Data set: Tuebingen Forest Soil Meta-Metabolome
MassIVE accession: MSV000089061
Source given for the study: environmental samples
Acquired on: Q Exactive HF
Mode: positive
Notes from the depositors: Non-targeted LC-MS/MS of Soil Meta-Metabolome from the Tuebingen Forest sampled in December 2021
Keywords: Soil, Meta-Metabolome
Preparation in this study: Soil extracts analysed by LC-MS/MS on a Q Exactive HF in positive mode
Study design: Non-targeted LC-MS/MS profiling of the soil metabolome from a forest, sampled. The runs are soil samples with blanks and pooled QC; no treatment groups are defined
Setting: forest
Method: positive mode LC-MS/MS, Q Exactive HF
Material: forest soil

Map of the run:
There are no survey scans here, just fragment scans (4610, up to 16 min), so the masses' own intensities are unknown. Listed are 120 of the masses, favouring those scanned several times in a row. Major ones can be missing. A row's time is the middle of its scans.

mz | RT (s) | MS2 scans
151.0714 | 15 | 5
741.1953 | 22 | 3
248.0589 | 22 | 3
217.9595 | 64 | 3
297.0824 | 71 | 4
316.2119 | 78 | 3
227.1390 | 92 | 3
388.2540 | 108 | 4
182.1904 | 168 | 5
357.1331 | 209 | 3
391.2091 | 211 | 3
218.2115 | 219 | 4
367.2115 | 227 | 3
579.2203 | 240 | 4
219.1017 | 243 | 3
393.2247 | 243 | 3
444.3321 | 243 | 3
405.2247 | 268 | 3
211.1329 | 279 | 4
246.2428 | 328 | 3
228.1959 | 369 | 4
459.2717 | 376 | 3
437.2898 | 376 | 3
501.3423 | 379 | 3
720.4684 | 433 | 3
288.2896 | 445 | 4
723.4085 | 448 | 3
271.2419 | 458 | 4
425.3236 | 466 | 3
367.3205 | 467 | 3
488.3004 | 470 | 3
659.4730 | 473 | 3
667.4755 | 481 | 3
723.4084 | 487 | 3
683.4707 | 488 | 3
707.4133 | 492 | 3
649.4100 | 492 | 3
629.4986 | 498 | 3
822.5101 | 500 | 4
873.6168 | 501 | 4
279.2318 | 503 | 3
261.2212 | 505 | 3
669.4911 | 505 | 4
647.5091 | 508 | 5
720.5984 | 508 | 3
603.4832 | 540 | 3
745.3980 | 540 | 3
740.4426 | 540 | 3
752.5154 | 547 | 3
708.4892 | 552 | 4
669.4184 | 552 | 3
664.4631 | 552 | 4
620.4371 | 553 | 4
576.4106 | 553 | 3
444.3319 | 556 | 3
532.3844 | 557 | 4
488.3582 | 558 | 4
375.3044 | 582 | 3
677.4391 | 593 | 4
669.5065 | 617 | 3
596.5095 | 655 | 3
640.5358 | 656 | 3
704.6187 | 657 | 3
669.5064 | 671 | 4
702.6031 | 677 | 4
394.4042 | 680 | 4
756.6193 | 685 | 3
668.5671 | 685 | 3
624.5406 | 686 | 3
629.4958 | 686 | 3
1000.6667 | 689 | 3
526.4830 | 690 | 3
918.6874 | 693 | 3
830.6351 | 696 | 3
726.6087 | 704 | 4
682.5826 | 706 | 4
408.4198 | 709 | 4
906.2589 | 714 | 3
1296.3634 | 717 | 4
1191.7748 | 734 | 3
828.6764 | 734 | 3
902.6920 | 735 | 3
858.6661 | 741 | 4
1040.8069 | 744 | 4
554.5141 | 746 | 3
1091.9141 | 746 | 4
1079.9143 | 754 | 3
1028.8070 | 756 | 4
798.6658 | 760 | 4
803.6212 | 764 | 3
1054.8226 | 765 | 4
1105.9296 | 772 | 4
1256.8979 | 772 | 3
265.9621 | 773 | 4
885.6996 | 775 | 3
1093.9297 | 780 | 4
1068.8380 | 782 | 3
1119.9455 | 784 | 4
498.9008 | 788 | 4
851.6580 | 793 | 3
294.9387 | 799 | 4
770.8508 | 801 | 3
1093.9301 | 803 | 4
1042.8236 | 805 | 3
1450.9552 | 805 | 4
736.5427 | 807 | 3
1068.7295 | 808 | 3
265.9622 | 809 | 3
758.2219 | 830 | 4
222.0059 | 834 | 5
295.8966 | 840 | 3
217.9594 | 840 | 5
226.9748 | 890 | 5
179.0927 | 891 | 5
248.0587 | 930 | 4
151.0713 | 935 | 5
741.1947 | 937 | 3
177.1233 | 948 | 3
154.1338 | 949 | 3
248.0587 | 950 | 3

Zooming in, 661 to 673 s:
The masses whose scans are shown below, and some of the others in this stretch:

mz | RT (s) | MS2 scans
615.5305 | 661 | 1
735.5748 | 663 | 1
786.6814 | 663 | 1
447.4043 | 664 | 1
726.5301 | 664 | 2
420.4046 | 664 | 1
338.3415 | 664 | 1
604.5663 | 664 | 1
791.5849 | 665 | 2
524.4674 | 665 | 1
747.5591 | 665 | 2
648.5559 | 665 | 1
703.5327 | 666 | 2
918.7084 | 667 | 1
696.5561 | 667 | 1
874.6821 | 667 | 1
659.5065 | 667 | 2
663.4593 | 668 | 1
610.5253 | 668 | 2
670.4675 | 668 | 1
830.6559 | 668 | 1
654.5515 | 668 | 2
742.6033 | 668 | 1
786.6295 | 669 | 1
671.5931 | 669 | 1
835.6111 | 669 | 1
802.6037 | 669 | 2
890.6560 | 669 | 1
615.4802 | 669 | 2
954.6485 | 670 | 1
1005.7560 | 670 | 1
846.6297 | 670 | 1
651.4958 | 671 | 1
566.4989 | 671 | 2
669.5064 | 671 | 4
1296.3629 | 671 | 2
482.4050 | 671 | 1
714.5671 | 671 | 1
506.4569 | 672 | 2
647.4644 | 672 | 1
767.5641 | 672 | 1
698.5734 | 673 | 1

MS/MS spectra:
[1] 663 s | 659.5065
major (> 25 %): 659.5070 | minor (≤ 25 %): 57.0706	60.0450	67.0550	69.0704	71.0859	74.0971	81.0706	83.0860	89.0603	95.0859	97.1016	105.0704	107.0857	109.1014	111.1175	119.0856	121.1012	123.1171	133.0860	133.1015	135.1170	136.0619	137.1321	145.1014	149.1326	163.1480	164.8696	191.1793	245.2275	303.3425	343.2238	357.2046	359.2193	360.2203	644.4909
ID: Likely formula C35H72O9 ([M+Na]+, ion C35H72NaO9+). This ion alone may not settle the call.
Fragment ions:
  m/z 57.0706 C4H9+
  m/z 67.0550 C5H7+
  m/z 69.0704 C5H9+
  m/z 71.0859 C5H11+
  m/z 81.0706 C6H9+
  m/z 83.0860 C6H11+
  m/z 95.0859 C7H11+
  m/z 97.1016 C7H13+
  m/z 105.0704 C8H9+
  m/z 107.0857 C8H11+
  m/z 109.1014 C8H13+
  m/z 111.1175 C8H15+
  m/z 119.0856 C9H11+
  m/z 137.1321 C10H17+
  m/z 149.1326 C11H17+
  m/z 163.1480 C12H19+
  m/z 191.1793 C14H23+
  m/z 245.2275 C18H29+
  m/z 659.5070 C35H72NaO9+ precursor

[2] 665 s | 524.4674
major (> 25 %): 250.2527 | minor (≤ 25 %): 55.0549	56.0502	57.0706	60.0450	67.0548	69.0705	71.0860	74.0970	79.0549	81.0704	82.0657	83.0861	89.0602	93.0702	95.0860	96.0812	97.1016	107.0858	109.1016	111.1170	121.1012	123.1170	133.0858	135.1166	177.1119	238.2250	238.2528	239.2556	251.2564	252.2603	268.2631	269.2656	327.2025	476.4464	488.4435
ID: Likely the lipid Cer 32:2;O3 (C32H61NO4, [M+H]+).
Fragment ions:
  m/z 56.0502 C3H6N+
  m/z 57.0706 C4H9+
  m/z 67.0548 C5H7+
  m/z 69.0705 C5H9+
  m/z 74.0970 C4H12N+
  m/z 81.0704 C6H9+
  m/z 82.0657 C5H8N+
  m/z 95.0860 C7H11+
  m/z 238.2528 C16H32N+
  m/z 250.2527 C17H32N+
  m/z 268.2631 C17H34NO+

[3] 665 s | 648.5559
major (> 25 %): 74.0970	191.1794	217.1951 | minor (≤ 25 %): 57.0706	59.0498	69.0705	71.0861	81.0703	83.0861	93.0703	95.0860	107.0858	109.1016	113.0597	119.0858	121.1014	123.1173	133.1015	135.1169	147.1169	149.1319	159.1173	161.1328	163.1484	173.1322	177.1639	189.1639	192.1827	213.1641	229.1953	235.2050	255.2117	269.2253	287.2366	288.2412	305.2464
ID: Best ion formula, uncertain: C40H74NO5+.
Fragment ions:
  m/z 57.0706 C4H9+
  m/z 59.0498 C3H7O+
  m/z 69.0705 C5H9+
  m/z 71.0861 C5H11+
  m/z 81.0703 C6H9+
  m/z 83.0861 C6H11+
  m/z 93.0703 C7H9+
  m/z 95.0860 C7H11+
  m/z 107.0858 C8H11+
  m/z 109.1016 C8H13+
  m/z 113.0597 C6H9O2+
  m/z 119.0858 C9H11+
  m/z 149.1319 C11H17+
  m/z 161.1328 C12H17+
  m/z 163.1484 C12H19+
  m/z 173.1322 C13H17+
  m/z 177.1639 C13H21+
  m/z 189.1639 C14H21+
  m/z 191.1794 C14H23+
  m/z 213.1641 C16H21+
  m/z 217.1951 C16H25+
  m/z 229.1953 C17H25+
  m/z 235.2050 C16H27O+
  m/z 255.2117 C19H27+
  m/z 287.2366 C20H31O+

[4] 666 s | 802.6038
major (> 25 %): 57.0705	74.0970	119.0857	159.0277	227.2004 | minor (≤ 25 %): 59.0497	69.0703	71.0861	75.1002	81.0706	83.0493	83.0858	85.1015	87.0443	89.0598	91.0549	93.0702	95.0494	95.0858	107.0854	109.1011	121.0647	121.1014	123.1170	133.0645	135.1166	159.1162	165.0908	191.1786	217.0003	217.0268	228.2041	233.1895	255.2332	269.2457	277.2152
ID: The ion is C44H84NO11+. This scan alone may not settle the call.
Fragment ions:
  m/z 57.0705 C4H9+
  m/z 59.0497 C3H7O+
  m/z 69.0703 C5H9+
  m/z 71.0861 C5H11+
  m/z 81.0706 C6H9+
  m/z 85.1015 C6H13+
  m/z 95.0858 C7H11+
  m/z 119.0857 C9H11+
  m/z 121.0647 C8H9O+
  m/z 133.0645 C9H9O+
  m/z 227.2004 C14H27O2+
  m/z 233.1895 C16H25O+

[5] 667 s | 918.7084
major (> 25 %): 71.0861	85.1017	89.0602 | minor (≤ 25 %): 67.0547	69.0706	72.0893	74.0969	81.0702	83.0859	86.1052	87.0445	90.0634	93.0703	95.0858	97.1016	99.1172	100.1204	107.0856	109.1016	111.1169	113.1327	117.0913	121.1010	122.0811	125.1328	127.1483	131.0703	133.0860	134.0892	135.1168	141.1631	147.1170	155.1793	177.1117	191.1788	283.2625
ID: Small ions: 117.0913 C6H13O2+, 99.1172 C7H15+, 97.1016 C7H13+, 89.0602 C4H9O2+, 87.0445 C4H7O2+, 85.1017 C6H13+, 83.0859 C6H11+, 74.0969 C4H12N+. Formula: undetermined. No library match.

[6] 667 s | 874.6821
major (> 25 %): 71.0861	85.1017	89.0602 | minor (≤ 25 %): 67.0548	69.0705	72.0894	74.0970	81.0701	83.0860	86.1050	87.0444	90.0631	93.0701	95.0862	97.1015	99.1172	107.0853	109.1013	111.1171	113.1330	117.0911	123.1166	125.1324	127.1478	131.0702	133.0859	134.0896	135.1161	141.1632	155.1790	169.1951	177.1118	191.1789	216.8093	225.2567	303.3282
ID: Likely formula C45H92O14 ([M+NH4]+, ion C45H96NO14+). Class: Organooxygen compounds.
Fragment ions:
  m/z 69.0705 C5H9+
  m/z 71.0861 C5H11+
  m/z 83.0860 C6H11+
  m/z 85.1017 C6H13+
  m/z 87.0444 C4H7O2+
  m/z 89.0602 C4H9O2+
  m/z 97.1015 C7H13+
  m/z 99.1172 C7H15+
  m/z 111.1171 C8H15+
  m/z 113.1330 C8H17+
  m/z 117.0911 C6H13O2+
  m/z 177.1118 C8H17O4+

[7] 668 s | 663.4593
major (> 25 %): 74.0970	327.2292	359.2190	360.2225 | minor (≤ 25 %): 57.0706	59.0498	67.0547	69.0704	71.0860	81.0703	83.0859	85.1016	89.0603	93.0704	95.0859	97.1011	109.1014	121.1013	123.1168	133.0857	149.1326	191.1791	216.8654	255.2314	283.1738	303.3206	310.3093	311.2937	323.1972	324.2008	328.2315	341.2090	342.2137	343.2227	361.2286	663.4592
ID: Small ions: 109.1014 C8H13+, 95.0859 C7H11+, 81.0703 C6H9+, 71.0860 C5H11+, 69.0704 C5H9+. Formula: undetermined. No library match.

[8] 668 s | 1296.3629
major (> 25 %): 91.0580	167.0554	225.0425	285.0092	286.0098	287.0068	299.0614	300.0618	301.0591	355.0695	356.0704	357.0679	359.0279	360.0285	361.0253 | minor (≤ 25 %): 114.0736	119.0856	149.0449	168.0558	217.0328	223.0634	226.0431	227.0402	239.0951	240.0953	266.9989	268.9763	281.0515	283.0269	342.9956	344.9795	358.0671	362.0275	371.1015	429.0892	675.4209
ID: Reads as siloxane background ion.

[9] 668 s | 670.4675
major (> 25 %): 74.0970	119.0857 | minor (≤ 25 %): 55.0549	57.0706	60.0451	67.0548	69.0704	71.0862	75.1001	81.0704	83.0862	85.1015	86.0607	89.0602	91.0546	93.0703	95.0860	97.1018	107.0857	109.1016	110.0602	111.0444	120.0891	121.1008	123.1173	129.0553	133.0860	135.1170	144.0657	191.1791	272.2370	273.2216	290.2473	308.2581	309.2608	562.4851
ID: Small ions: 119.0857 C9H11+, 110.0602 C6H8NO+, 109.1016 C8H13+, 95.0860 C7H11+, 89.0602 C4H9O2+, 81.0704 C6H9+. Formula: undetermined. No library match.

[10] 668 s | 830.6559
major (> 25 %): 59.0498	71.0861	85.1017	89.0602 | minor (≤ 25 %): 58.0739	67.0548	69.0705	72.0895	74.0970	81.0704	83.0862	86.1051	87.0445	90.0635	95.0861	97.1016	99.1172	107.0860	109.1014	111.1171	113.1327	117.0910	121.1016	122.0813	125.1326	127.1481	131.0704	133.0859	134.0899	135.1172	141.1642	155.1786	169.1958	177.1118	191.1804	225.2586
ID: The ion is C43H92NO13+. Class: Organooxygen compounds.
Fragment ions:
  m/z 59.0498 C3H7O+
  m/z 69.0705 C5H9+
  m/z 71.0861 C5H11+
  m/z 83.0862 C6H11+
  m/z 85.1017 C6H13+
  m/z 87.0445 C4H7O2+
  m/z 89.0602 C4H9O2+
  m/z 97.1016 C7H13+
  m/z 99.1172 C7H15+
  m/z 113.1327 C8H17+
  m/z 117.0910 C6H13O2+
  m/z 127.1481 C9H19+
  m/z 177.1118 C8H17O4+

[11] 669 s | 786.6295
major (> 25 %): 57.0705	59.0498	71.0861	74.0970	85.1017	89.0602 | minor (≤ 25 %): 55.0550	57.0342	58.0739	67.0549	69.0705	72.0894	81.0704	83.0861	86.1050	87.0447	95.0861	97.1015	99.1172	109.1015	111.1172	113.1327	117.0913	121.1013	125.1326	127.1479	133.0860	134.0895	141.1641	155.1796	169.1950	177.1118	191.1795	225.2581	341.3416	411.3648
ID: The ion is C41H88NO12+. Class: Organooxygen compounds.
Fragment ions:
  m/z 57.0705 C4H9+
  m/z 59.0498 C3H7O+
  m/z 69.0705 C5H9+
  m/z 71.0861 C5H11+
  m/z 83.0861 C6H11+
  m/z 85.1017 C6H13+
  m/z 87.0447 C4H7O2+
  m/z 97.1015 C7H13+
  m/z 99.1172 C7H15+
  m/z 113.1327 C8H17+
  m/z 117.0913 C6H13O2+

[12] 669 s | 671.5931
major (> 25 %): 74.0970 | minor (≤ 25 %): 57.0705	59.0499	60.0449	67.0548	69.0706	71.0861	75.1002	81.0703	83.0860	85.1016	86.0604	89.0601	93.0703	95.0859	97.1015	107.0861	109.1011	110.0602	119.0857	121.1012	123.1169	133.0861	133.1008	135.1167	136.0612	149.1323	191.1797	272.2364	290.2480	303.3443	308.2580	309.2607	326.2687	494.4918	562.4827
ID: Small ions: 119.0857 C9H11+, 110.0602 C6H8NO+, 95.0859 C7H11+, 89.0601 C4H9O2+, 81.0703 C6H9+, 74.0970 C4H12N+. Candidate ion formulas, none certain: C39H79N2O6+ 0.40. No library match.

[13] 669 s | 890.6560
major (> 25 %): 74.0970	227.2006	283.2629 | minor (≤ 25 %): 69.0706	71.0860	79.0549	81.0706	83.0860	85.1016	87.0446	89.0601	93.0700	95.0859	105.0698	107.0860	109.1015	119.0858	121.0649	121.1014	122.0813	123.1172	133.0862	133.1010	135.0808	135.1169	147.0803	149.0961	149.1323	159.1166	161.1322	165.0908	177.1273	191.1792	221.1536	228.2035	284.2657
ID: Small ions: 149.0961 C10H13O+, 147.0803 C10H11O+, 122.0813 C4H12NO3+, 121.0649 C8H9O+, 119.0858 C9H11+, 109.1015 C8H13+, 107.0860 C8H11+, 95.0859 C7H11+, 93.0700 C7H9+, 89.0601 C4H9O2+, 87.0446 C4H7O2+, 85.1016 C6H13+, 83.0860 C6H11+, 74.0970 C4H12N+, 71.0860 C5H11+. Formula: undetermined. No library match.

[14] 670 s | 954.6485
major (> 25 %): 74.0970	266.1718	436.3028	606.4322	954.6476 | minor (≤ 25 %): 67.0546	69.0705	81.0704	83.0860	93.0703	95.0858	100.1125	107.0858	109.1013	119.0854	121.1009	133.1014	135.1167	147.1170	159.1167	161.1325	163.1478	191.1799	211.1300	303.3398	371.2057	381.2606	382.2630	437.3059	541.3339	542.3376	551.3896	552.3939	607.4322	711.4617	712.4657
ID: Small ions: 163.1478 C12H19+, 161.1325 C12H17+, 119.0854 C9H11+, 109.1013 C8H13+, 107.0858 C8H11+, 100.1125 C6H14N+, 95.0858 C7H11+, 93.0703 C7H9+, 83.0860 C6H11+, 81.0704 C6H9+, 74.0970 C4H12N+, 67.0546 C5H7+. Formula: undetermined. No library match.

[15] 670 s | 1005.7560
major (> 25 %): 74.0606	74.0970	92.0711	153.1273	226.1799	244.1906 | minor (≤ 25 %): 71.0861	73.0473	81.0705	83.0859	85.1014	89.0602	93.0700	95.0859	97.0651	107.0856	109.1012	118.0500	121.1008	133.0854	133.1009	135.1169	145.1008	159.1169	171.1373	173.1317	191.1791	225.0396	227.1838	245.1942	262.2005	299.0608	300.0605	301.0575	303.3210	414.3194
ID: Small ions: 153.1273 C10H17O+, 118.0500 C4H8NO3+, 109.1012 C8H13+, 107.0856 C8H11+, 97.0651 C6H9O+, 95.0859 C7H11+, 93.0700 C7H9+, 92.0711 C3H10NO2+, 89.0602 C4H9O2+, 85.1014 C6H13+, 83.0859 C6H11+, 74.0606 C3H8NO+, 71.0861 C5H11+. Formula: undetermined. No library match.

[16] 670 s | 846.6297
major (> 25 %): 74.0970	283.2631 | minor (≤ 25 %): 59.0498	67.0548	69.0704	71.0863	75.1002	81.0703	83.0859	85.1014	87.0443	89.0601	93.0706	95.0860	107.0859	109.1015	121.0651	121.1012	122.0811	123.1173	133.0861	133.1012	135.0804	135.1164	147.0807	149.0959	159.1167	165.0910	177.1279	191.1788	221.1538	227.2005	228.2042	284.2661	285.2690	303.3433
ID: The ion is C46H88NO12+. This scan alone may not settle the call.
Fragment ions:
  m/z 71.0863 C5H11+
  m/z 81.0703 C6H9+
  m/z 93.0706 C7H9+
  m/z 95.0860 C7H11+
  m/z 121.0651 C8H9O+
  m/z 147.0807 C10H11O+
  m/z 177.1279 C12H17O+
  m/z 221.1538 C14H21O2+
  m/z 227.2005 C14H27O2+
  m/z 283.2631 C18H35O2+

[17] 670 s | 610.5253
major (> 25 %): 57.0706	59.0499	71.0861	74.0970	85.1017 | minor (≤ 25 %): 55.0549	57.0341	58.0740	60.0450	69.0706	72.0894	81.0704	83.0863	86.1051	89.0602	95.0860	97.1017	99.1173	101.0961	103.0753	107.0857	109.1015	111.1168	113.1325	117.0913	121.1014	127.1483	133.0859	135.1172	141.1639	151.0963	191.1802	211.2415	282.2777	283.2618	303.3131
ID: The ion is C33H72NO8+. Class: Organooxygen compounds.
Fragment ions:
  m/z 57.0706 C4H9+
  m/z 59.0499 C3H7O+
  m/z 69.0706 C5H9+
  m/z 71.0861 C5H11+
  m/z 81.0704 C6H9+
  m/z 83.0863 C6H11+
  m/z 85.1017 C6H13+
  m/z 95.0860 C7H11+
  m/z 97.1017 C7H13+
  m/z 99.1173 C7H15+
  m/z 109.1015 C8H13+
  m/z 113.1325 C8H17+
  m/z 117.0913 C6H13O2+
  m/z 191.1802 C14H23+

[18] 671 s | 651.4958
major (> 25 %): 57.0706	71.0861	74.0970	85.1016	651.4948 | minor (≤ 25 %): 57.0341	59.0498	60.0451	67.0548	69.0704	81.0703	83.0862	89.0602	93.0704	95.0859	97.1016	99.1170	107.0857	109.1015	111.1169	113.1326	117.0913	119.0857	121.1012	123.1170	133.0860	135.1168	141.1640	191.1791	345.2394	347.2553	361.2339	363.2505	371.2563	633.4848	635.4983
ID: Best ion formula, uncertain: C40H68NaO5+.
Fragment ions:
  m/z 57.0706 C4H9+
  m/z 59.0498 C3H7O+
  m/z 67.0548 C5H7+
  m/z 69.0704 C5H9+
  m/z 71.0861 C5H11+
  m/z 81.0703 C6H9+
  m/z 83.0862 C6H11+
  m/z 85.1016 C6H13+
  m/z 95.0859 C7H11+
  m/z 97.1016 C7H13+
  m/z 99.1170 C7H15+
  m/z 107.0857 C8H11+
  m/z 109.1015 C8H13+
  m/z 111.1169 C8H15+
  m/z 113.1326 C8H17+
  m/z 117.0913 C6H13O2+
  m/z 119.0857 C9H11+
  m/z 141.1640 C10H21+
  m/z 191.1791 C14H23+
  m/z 345.2394 C20H34NaO3+
  m/z 347.2553 C20H36NaO3+
  m/z 363.2505 C20H36NaO4+
  m/z 633.4848 C40H66NaO4+
  m/z 651.4948 C40H68NaO5+ precursor

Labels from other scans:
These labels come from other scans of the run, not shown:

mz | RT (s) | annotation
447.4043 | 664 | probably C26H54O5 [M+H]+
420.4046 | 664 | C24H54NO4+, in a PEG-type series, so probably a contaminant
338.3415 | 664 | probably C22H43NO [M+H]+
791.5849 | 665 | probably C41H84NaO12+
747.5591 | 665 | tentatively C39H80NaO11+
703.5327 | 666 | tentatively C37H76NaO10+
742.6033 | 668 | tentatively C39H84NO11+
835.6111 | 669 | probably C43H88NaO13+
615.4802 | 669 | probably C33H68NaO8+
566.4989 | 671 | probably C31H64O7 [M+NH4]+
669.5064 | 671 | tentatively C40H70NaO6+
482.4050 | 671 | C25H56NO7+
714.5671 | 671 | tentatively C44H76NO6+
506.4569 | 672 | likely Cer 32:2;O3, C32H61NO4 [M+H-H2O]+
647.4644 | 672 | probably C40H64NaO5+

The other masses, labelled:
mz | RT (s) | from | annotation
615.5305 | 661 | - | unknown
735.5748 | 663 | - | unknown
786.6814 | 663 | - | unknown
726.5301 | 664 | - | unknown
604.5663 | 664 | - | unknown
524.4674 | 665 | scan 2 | likely Cer 32:2;O3, C32H61NO4 [M+H]+
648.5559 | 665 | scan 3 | tentatively C40H74NO5+
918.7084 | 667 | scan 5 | unknown
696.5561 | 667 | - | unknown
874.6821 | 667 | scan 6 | probably C45H92O14 [M+NH4]+
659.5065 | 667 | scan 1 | probably C35H72O9 [M+Na]+
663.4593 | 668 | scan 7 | unknown
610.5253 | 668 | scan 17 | C33H72NO8+
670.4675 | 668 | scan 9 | unknown
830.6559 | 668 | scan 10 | C43H92NO13+
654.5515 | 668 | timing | probably [M+NH4]+ of the molecule that gives 659.5065 (C35H72O9)
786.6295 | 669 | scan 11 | C41H88NO12+
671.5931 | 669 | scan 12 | unknown
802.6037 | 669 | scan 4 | probably C44H84NO11+
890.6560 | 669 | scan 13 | unknown
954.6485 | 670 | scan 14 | unknown
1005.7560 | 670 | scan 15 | unknown
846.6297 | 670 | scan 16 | probably C46H88NO12+
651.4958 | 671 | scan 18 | tentatively C40H68NaO5+
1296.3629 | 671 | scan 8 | probably a siloxane background ion
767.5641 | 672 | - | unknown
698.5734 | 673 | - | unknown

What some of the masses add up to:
- At 667 s, 2 masses probably come from one molecule, C35H72O9: 659.5065 [M+Na]+ and 654.5515 [M+NH4]+.